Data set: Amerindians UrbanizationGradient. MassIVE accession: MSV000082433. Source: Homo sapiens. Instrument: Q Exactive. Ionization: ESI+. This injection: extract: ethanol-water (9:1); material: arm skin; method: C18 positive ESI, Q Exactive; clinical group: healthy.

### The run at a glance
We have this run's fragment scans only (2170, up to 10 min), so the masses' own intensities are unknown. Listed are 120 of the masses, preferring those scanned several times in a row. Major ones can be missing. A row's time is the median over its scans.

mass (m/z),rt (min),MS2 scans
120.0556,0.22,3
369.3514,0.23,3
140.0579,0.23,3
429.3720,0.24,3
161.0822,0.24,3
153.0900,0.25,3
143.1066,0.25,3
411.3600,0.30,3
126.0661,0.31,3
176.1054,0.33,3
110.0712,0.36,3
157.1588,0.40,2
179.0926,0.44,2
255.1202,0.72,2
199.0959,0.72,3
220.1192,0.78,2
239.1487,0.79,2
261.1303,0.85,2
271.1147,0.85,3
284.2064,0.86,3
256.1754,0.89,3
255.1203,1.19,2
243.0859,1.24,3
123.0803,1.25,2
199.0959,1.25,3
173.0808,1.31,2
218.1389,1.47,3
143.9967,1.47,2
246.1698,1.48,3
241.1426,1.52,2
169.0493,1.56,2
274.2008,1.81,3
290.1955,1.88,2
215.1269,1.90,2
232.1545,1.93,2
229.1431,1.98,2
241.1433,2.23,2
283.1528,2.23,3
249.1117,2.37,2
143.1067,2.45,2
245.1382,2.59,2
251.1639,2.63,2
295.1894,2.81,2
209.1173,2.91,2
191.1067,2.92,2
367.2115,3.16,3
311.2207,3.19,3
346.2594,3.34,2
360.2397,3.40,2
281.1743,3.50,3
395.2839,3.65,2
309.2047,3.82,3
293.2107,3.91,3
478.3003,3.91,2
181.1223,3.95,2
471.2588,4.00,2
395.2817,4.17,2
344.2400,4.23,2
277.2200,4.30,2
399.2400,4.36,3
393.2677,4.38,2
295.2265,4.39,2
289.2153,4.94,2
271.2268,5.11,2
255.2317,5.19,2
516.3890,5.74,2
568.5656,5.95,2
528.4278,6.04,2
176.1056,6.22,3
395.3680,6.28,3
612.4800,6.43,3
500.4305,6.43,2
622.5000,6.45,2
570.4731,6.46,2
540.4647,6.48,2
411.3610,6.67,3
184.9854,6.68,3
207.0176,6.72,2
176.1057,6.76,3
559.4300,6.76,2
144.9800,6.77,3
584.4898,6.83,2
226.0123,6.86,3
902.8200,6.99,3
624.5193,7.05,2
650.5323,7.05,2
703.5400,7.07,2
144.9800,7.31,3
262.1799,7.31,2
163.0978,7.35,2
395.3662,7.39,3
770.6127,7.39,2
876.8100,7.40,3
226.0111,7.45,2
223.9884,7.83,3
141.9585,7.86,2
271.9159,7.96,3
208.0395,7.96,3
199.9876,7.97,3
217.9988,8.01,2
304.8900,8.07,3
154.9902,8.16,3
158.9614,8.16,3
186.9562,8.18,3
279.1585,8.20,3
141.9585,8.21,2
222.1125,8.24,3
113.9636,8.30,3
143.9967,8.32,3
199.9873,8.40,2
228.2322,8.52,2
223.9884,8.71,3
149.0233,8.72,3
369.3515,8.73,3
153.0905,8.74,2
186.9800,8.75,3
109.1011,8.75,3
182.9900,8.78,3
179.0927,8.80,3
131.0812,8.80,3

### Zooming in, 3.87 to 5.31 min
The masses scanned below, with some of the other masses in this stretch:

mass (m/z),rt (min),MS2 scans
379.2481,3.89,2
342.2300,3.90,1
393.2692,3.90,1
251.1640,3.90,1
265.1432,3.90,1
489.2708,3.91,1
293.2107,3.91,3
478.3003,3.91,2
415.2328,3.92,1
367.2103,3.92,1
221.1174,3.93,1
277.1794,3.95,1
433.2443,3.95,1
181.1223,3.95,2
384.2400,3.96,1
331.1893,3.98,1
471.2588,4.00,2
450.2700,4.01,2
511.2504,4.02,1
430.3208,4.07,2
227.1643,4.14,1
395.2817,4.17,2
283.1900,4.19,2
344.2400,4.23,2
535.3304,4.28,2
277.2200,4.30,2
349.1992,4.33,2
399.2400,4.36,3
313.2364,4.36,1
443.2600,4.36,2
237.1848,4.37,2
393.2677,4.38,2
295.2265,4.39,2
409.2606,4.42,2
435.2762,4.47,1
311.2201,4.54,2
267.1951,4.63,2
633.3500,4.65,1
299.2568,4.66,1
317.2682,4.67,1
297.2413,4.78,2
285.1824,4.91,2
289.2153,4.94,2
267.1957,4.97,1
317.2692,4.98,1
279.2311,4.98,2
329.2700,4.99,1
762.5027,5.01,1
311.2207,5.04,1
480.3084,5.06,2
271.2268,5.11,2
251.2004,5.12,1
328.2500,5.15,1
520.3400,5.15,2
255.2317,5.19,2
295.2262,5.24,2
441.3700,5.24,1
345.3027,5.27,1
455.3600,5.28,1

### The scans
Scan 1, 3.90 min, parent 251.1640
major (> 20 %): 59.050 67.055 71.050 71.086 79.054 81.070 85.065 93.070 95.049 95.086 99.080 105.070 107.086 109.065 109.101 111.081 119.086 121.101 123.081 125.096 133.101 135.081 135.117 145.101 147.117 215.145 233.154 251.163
Composition C15H23O3+; not identified further.
Assigned peaks:
  59.050 = C3H7O+
  67.055 = C5H7+
  71.050 = C4H7O+
  71.086 = C5H11+
  79.054 = C6H7+
  81.070 = C6H9+
  85.065 = C5H9O+
  93.070 = C7H9+
  95.049 = C6H7O+
  95.086 = C7H11+
  99.080 = C6H11O+
  105.070 = C8H9+
  107.086 = C8H11+
  109.065 = C7H9O+
  109.101 = C8H13+
  111.081 = C7H11O+
  119.086 = C9H11+
  135.117 = C10H15+
  145.101 = C11H13+
  147.117 = C11H15+
  233.154 = C15H21O2+
  251.163 = C15H23O3+ precursor

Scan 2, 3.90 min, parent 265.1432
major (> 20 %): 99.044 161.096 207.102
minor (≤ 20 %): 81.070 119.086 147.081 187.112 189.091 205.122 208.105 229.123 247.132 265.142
Composition C15H21O4+; not identified further.
Assigned peaks:
  81.070 = C6H9+
  99.044 = C5H7O2+
  119.086 = C9H11+
  147.081 = C10H11O+
  161.096 = C11H13O+
  187.112 = C13H15O+
  189.091 = C12H13O2+
  205.122 = C13H17O2+
  207.102 = C12H15O3+
  229.123 = C15H17O2+
  247.132 = C15H19O3+
  265.142 = C15H21O4+ precursor

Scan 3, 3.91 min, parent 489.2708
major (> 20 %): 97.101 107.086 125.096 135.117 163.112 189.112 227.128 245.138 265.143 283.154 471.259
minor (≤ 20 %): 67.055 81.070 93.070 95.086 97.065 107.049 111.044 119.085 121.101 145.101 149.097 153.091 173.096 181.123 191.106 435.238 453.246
Composition C24H41O10+; not identified further.
Assigned peaks:
  67.055 = C5H7+
  81.070 = C6H9+
  93.070 = C7H9+
  95.086 = C7H11+
  97.065 = C6H9O+
  97.101 = C7H13+
  107.049 = C7H7O+
  107.086 = C8H11+
  111.044 = C6H7O2+
  119.085 = C9H11+
  135.117 = C10H15+
  145.101 = C11H13+
  149.097 = C10H13O+
  153.091 = C9H13O2+
  163.112 = C11H15O+
  173.096 = C12H13O+
  181.123 = C11H17O2+
  189.112 = C9H17O4+
  191.106 = C12H15O2+
  227.128 = C12H19O4+
  245.138 = C12H21O5+
  265.143 = C15H21O4+
  283.154 = C15H23O5+
  435.238 = C24H35O7+
  453.246 = C24H37O8+
  471.259 = C24H39O9+

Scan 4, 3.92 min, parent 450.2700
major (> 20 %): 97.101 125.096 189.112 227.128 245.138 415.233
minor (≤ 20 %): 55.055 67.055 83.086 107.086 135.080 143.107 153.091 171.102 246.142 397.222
Ion formula probably C21H40NO9+.
Assigned peaks:
  55.055 = C4H7+
  67.055 = C5H7+
  83.086 = C6H11+
  97.101 = C7H13+
  107.086 = C8H11+
  143.107 = C8H15O2+
  153.091 = C9H13O2+
  171.102 = C9H15O3+
  189.112 = C9H17O4+
  227.128 = C12H19O4+
  245.138 = C12H21O5+
  397.222 = C21H33O7+
  415.233 = C21H35O8+

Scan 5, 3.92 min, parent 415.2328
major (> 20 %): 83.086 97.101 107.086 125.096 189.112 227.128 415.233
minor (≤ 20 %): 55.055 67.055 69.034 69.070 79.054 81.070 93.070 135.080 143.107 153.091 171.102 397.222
Composition C21H35O8+; not identified further.
Assigned peaks:
  55.055 = C4H7+
  67.055 = C5H7+
  69.034 = C4H5O+
  69.070 = C5H9+
  79.054 = C6H7+
  81.070 = C6H9+
  83.086 = C6H11+
  93.070 = C7H9+
  97.101 = C7H13+
  107.086 = C8H11+
  143.107 = C8H15O2+
  153.091 = C9H13O2+
  171.102 = C9H15O3+
  189.112 = C9H17O4+
  227.128 = C12H19O4+
  397.222 = C21H33O7+
  415.233 = C21H35O8+ precursor

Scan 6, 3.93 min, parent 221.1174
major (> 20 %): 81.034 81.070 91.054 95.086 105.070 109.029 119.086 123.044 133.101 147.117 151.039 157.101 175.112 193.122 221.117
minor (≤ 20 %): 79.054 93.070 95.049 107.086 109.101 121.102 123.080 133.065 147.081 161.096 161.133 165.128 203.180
Composition C13H17O3+; not identified further.
Structure candidates for C13H18O4 [M+H-H2O]+, most likely first:
  8-(5-formylfuran-2-yl)octanoic acid, O=Cc1ccc(CCCCCCCC(=O)O)o1 0.37
  none of these 0.63
Assigned peaks:
  79.054 = C6H7+
  81.034 = C5H5O+
  81.070 = C6H9+
  91.054 = C7H7+
  93.070 = C7H9+
  95.049 = C6H7O+
  95.086 = C7H11+
  105.070 = C8H9+
  107.086 = C8H11+
  109.029 = C6H5O2+
  109.101 = C8H13+
  119.086 = C9H11+
  123.044 = C7H7O2+
  133.065 = C9H9O+
  147.081 = C10H11O+
  147.117 = C11H15+
  151.039 = C8H7O3+
  157.101 = C12H13+
  161.096 = C11H13O+
  165.128 = C11H17O+
  175.112 = C12H15O+
  193.122 = C12H17O2+
  221.117 = C13H17O3+ precursor

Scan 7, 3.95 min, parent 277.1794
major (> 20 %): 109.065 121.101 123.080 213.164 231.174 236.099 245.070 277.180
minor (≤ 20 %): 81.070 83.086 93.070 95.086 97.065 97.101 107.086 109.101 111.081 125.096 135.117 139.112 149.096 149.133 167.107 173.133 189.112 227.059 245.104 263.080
Composition C17H25O3+; not identified further.
Structure candidates for C17H24O3 [M+H]+, most likely first:
  13-Keto-8(14)-Podocarpen-18-oic acid, CC1(C(=O)O)CCCC2(C)C3CCC(=O)C=C3CCC12 0.44
  none of these 0.56
Assigned peaks:
  81.070 = C6H9+
  83.086 = C6H11+
  93.070 = C7H9+
  95.086 = C7H11+
  97.065 = C6H9O+
  97.101 = C7H13+
  107.086 = C8H11+
  109.065 = C7H9O+
  109.101 = C8H13+
  111.081 = C7H11O+
  135.117 = C10H15+
  139.112 = C9H15O+
  149.096 = C10H13O+
  149.133 = C11H17+
  167.107 = C10H15O2+
  173.133 = C13H17+
  213.164 = C16H21+
  231.174 = C16H23O+
  277.180 = C17H25O3+ precursor

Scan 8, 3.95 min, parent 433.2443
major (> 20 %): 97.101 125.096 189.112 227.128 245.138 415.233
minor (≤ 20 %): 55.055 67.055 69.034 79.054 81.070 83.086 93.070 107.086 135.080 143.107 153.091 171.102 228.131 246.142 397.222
Ion formula probably C21H37O9+.
Assigned peaks:
  55.055 = C4H7+
  67.055 = C5H7+
  69.034 = C4H5O+
  79.054 = C6H7+
  81.070 = C6H9+
  83.086 = C6H11+
  93.070 = C7H9+
  97.101 = C7H13+
  107.086 = C8H11+
  143.107 = C8H15O2+
  153.091 = C9H13O2+
  171.102 = C9H15O3+
  189.112 = C9H17O4+
  227.128 = C12H19O4+
  245.138 = C12H21O5+
  397.222 = C21H33O7+
  415.233 = C21H35O8+

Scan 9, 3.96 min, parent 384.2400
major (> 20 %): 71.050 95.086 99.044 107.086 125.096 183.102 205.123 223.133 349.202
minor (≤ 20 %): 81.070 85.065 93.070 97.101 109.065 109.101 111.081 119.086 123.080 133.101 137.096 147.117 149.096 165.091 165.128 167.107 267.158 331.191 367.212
Likely formula C20H30O6 ([M+NH4]+, ion C20H34NO6+).
Assigned peaks:
  71.050 = C4H7O+
  81.070 = C6H9+
  85.065 = C5H9O+
  93.070 = C7H9+
  95.086 = C7H11+
  97.101 = C7H13+
  99.044 = C5H7O2+
  107.086 = C8H11+
  109.065 = C7H9O+
  109.101 = C8H13+
  111.081 = C7H11O+
  119.086 = C9H11+
  137.096 = C9H13O+
  147.117 = C11H15+
  149.096 = C10H13O+
  165.091 = C10H13O2+
  165.128 = C11H17O+
  167.107 = C10H15O2+
  183.102 = C10H15O3+
  205.123 = C13H17O2+
  223.133 = C13H19O3+
  267.158 = C15H23O4+
  331.191 = C20H27O4+
  349.202 = C20H29O5+
  367.212 = C20H31O6+

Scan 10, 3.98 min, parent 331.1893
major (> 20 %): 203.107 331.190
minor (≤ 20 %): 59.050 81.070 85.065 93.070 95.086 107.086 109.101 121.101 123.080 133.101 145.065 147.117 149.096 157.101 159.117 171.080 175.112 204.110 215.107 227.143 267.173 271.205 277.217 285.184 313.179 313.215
Composition C20H27O4+; not identified further.
Assigned peaks:
  59.050 = C3H7O+
  81.070 = C6H9+
  85.065 = C5H9O+
  93.070 = C7H9+
  95.086 = C7H11+
  107.086 = C8H11+
  109.101 = C8H13+
  145.065 = C10H9O+
  147.117 = C11H15+
  149.096 = C10H13O+
  157.101 = C12H13+
  159.117 = C12H15+
  171.080 = C12H11O+
  175.112 = C12H15O+
  203.107 = C13H15O2+
  215.107 = C14H15O2+
  227.143 = C16H19O+
  285.184 = C19H25O2+
  313.179 = C20H25O3+
  331.190 = C20H27O4+ precursor

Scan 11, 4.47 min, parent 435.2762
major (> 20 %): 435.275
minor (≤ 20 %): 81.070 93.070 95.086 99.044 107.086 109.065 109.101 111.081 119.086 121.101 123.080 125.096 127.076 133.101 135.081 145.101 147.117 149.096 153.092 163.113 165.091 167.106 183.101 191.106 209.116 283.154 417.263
Composition C25H39O6+; not identified further.
Assigned peaks:
  81.070 = C6H9+
  93.070 = C7H9+
  95.086 = C7H11+
  99.044 = C5H7O2+
  107.086 = C8H11+
  109.065 = C7H9O+
  109.101 = C8H13+
  111.081 = C7H11O+
  119.086 = C9H11+
  127.076 = C7H11O2+
  145.101 = C11H13+
  147.117 = C11H15+
  149.096 = C10H13O+
  153.092 = C9H13O2+
  163.113 = C11H15O+
  165.091 = C10H13O2+
  167.106 = C10H15O2+
  183.101 = C10H15O3+
  209.116 = C12H17O3+
  283.154 = C15H23O5+
  417.263 = C25H37O5+
  435.275 = C25H39O6+ precursor

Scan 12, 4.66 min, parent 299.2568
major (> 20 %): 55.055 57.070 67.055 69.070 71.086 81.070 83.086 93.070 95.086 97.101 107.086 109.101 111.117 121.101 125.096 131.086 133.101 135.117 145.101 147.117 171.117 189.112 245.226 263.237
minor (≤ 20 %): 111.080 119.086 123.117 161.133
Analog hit: FA 18:2;O | [M+H]+ | delta +2.0157 | +H2. Formula C18H34O3, [M+H]+. Suggests two more hydrogens (a reduced form). The scaffold is a hypothesis.
Assigned peaks:
  55.055 = C4H7+
  57.070 = C4H9+
  67.055 = C5H7+
  69.070 = C5H9+
  71.086 = C5H11+
  81.070 = C6H9+
  83.086 = C6H11+
  93.070 = C7H9+
  95.086 = C7H11+
  97.101 = C7H13+
  107.086 = C8H11+
  109.101 = C8H13+
  111.080 = C7H11O+
  111.117 = C8H15+
  119.086 = C9H11+
  123.117 = C9H15+
  131.086 = C10H11+
  135.117 = C10H15+
  145.101 = C11H13+
  147.117 = C11H15+
  161.133 = C12H17+
  245.226 = C18H29+
  263.237 = C18H31O+

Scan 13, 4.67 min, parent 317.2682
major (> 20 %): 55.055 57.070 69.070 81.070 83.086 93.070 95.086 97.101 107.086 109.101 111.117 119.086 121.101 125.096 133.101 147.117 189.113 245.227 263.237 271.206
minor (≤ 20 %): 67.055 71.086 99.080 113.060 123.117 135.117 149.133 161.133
Likely 9,10-Dihydroxystearic acid, CCCCCCCCC(O)C(O)CCCCCCCC(=O)O or a close isomer (C18H36O4, [M+H]+).
Assigned peaks:
  55.055 = C4H7+
  57.070 = C4H9+
  67.055 = C5H7+
  69.070 = C5H9+
  71.086 = C5H11+
  81.070 = C6H9+
  83.086 = C6H11+
  93.070 = C7H9+
  95.086 = C7H11+
  97.101 = C7H13+
  99.080 = C6H11O+
  107.086 = C8H11+
  109.101 = C8H13+
  111.117 = C8H15+
  113.060 = C6H9O2+
  119.086 = C9H11+
  123.117 = C9H15+
  135.117 = C10H15+
  147.117 = C11H15+
  149.133 = C11H17+
  161.133 = C12H17+
  189.113 = C9H17O4+
  245.227 = C18H29+
  263.237 = C18H31O+

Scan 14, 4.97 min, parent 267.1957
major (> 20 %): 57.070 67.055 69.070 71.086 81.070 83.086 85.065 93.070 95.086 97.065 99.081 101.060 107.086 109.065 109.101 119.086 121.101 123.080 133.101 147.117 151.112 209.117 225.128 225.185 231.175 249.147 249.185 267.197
Likely formula C16H26O3 ([M+H]+, ion C16H27O3+).
Assigned peaks:
  57.070 = C4H9+
  67.055 = C5H7+
  69.070 = C5H9+
  71.086 = C5H11+
  81.070 = C6H9+
  83.086 = C6H11+
  85.065 = C5H9O+
  93.070 = C7H9+
  95.086 = C7H11+
  97.065 = C6H9O+
  99.081 = C6H11O+
  101.060 = C5H9O2+
  107.086 = C8H11+
  109.065 = C7H9O+
  109.101 = C8H13+
  119.086 = C9H11+
  147.117 = C11H15+
  151.112 = C10H15O+
  209.117 = C12H17O3+
  225.185 = C14H25O2+
  231.175 = C16H23O+
  249.185 = C16H25O2+
  267.197 = C16H27O3+ precursor

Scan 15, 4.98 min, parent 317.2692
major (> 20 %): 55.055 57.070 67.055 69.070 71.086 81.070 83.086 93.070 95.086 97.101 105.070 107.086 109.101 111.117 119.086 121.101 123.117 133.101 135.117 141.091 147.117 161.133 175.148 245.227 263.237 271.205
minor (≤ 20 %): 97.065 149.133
Likely 9,10-Dihydroxystearic acid, CCCCCCCCC(O)C(O)CCCCCCCC(=O)O or a close isomer (C18H36O4, [M+H]+).
Assigned peaks:
  55.055 = C4H7+
  57.070 = C4H9+
  67.055 = C5H7+
  69.070 = C5H9+
  71.086 = C5H11+
  81.070 = C6H9+
  83.086 = C6H11+
  93.070 = C7H9+
  95.086 = C7H11+
  97.065 = C6H9O+
  97.101 = C7H13+
  105.070 = C8H9+
  107.086 = C8H11+
  109.101 = C8H13+
  111.117 = C8H15+
  119.086 = C9H11+
  123.117 = C9H15+
  135.117 = C10H15+
  141.091 = C8H13O2+
  147.117 = C11H15+
  149.133 = C11H17+
  161.133 = C12H17+
  245.227 = C18H29+
  263.237 = C18H31O+

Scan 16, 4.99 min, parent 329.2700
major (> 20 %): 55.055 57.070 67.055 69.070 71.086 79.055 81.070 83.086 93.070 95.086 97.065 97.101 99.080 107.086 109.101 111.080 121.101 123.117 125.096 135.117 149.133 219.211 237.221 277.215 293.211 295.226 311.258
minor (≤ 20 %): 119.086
Likely formula C19H36O4 ([M+H]+, ion C19H37O4+).
Structure candidates for C19H36O4 [M+H]+, most likely first:
  Nonadecandioic acid, O=C(O)CCCCCCCCCCCCCCCCCC(=O)O 0.23
  18-methoxy-18-oxooctadecanoic acid, COC(=O)CCCCCCCCCCCCCCCCC(=O)O 0.07
  none of these 0.70
Assigned peaks:
  55.055 = C4H7+
  57.070 = C4H9+
  67.055 = C5H7+
  69.070 = C5H9+
  71.086 = C5H11+
  79.055 = C6H7+
  81.070 = C6H9+
  83.086 = C6H11+
  93.070 = C7H9+
  95.086 = C7H11+
  97.065 = C6H9O+
  97.101 = C7H13+
  99.080 = C6H11O+
  107.086 = C8H11+
  109.101 = C8H13+
  111.080 = C7H11O+
  119.086 = C9H11+
  123.117 = C9H15+
  135.117 = C10H15+
  149.133 = C11H17+
  219.211 = C16H27+
  237.221 = C16H29O+
  277.215 = C18H29O2+
  295.226 = C18H31O3+
  311.258 = C19H35O3+

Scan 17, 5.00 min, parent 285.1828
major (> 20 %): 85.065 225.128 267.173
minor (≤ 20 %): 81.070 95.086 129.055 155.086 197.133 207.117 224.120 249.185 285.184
Ion formula probably C19H25O2+.
Assigned peaks:
  81.070 = C6H9+
  85.065 = C5H9O+
  95.086 = C7H11+
  155.086 = C12H11+
  197.133 = C15H17+
  207.117 = C16H15+
  225.128 = C16H17O+
  267.173 = C19H23O+
  285.184 = C19H25O2+ precursor

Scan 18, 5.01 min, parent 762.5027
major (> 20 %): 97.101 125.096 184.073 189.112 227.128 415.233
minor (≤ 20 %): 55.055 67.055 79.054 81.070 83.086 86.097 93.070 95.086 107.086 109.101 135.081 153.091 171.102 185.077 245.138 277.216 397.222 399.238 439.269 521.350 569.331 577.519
The ion is best explained as C43H73NO8P+.
Assigned peaks:
  55.055 = C4H7+
  67.055 = C5H7+
  79.054 = C6H7+
  81.070 = C6H9+
  83.086 = C6H11+
  86.097 = C5H12N+
  93.070 = C7H9+
  95.086 = C7H11+
  97.101 = C7H13+
  107.086 = C8H11+
  109.101 = C8H13+
  153.091 = C9H13O2+
  171.102 = C9H15O3+
  184.073 = C5H15NO4P+
  189.112 = C9H17O4+
  227.128 = C12H19O4+
  245.138 = C12H21O5+
  277.216 = C18H29O2+
  577.519 = C37H69O4+

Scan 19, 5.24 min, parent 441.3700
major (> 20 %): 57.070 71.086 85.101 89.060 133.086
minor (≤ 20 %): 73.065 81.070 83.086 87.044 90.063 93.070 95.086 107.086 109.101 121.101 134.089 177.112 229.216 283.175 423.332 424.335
By mass alone: 109.101 C8H13+, 95.086 C7H11+, 89.060 C4H9O2+, 85.101 C6H13+, 83.086 C6H11+, 81.070 C6H9+, 73.065 C4H9O+, 71.086 C5H11+, 57.070 C4H9+. Commonly read as 89.060 (polyethylene glycol unit), though other structures fit. No confident formula. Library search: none.

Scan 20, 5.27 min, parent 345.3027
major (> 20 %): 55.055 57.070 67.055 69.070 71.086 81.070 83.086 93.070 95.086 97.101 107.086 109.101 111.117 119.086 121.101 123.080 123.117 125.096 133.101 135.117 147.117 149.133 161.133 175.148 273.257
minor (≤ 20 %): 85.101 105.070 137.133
By mass alone: 137.133 C10H17+, 135.117 C10H15+, 123.117 C9H15+, 119.086 C9H11+, 111.117 C8H15+, 109.101 C8H13+, 107.086 C8H11+, 105.070 C8H9+, 97.101 C7H13+, 95.086 C7H11+, 93.070 C7H9+, 85.101 C6H13+, 83.086 C6H11+, 81.070 C6H9+, 71.086 C5H11+, 69.070 C5H9+, 67.055 C5H7+, 57.070 C4H9+, 55.055 C4H7+. No confident formula. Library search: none.

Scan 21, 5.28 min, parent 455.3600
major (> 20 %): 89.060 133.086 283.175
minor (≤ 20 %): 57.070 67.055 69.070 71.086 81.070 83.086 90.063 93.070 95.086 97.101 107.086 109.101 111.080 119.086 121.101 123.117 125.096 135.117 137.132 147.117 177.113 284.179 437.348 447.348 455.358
By mass alone: 147.117 C11H15+, 137.132 C10H17+, 135.117 C10H15+, 123.117 C9H15+, 119.086 C9H11+, 109.101 C8H13+, 107.086 C8H11+, 97.101 C7H13+, 95.086 C7H11+, 93.070 C7H9+, 89.060 C4H9O2+, 83.086 C6H11+, 81.070 C6H9+, 71.086 C5H11+, 69.070 C5H9+, 67.055 C5H7+, 57.070 C4H9+. Commonly read as 89.060 (polyethylene glycol unit), though other structures fit. No confident formula. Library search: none.

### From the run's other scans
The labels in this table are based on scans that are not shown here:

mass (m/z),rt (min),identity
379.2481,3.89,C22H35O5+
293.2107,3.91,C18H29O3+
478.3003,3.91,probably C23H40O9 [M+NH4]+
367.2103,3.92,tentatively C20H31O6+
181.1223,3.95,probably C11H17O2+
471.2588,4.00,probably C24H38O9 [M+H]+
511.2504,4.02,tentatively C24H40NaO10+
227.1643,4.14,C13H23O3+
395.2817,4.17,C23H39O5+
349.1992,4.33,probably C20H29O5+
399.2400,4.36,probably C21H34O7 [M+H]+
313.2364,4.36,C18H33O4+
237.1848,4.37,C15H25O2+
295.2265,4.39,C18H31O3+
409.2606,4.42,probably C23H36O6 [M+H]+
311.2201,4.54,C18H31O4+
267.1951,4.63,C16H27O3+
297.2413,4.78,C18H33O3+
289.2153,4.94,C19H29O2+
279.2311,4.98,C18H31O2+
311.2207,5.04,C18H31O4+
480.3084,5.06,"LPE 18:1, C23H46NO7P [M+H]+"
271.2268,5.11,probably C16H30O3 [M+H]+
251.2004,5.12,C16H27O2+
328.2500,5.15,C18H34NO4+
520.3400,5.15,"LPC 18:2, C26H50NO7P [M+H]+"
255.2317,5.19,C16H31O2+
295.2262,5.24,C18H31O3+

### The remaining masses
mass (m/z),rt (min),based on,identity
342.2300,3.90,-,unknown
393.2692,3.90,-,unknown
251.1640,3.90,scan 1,C15H23O3+
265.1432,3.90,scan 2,C15H21O4+
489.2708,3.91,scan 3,C24H41O10+
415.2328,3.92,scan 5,C21H35O8+
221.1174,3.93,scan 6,C13H17O3+
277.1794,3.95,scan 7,C17H25O3+
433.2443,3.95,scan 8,tentatively C21H37O9+
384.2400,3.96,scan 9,probably C20H30O6 [M+NH4]+
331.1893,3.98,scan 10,C20H27O4+
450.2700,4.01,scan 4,tentatively C21H40NO9+
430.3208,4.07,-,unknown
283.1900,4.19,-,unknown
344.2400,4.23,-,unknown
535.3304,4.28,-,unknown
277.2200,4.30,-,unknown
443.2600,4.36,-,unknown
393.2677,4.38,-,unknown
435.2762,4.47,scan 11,C25H39O6+
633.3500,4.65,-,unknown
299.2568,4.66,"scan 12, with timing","probably [M+H-H2O]+ of the molecule that gives 317.2682 (likely 9,10-Dihydroxystearic acid or an isomer)"
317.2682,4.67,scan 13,"likely 9,10-Dihydroxystearic acid or an isomer, C18H36O4 [M+H]+"
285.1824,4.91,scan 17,tentatively C19H25O2+
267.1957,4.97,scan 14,probably C16H26O3 [M+H]+
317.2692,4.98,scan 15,"likely 9,10-Dihydroxystearic acid or an isomer, C18H36O4 [M+H]+"
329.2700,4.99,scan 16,probably C19H36O4 [M+H]+
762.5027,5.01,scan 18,C43H73NO8P+
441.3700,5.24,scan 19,unknown
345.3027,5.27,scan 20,unknown
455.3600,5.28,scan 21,unknown

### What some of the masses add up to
- At 4.67 min, 2 masses probably come from one molecule, likely 9,10-Dihydroxystearic acid or an isomer (C18H36O4): 317.2682 [M+H]+ and 299.2568 [M+H-H2O]+.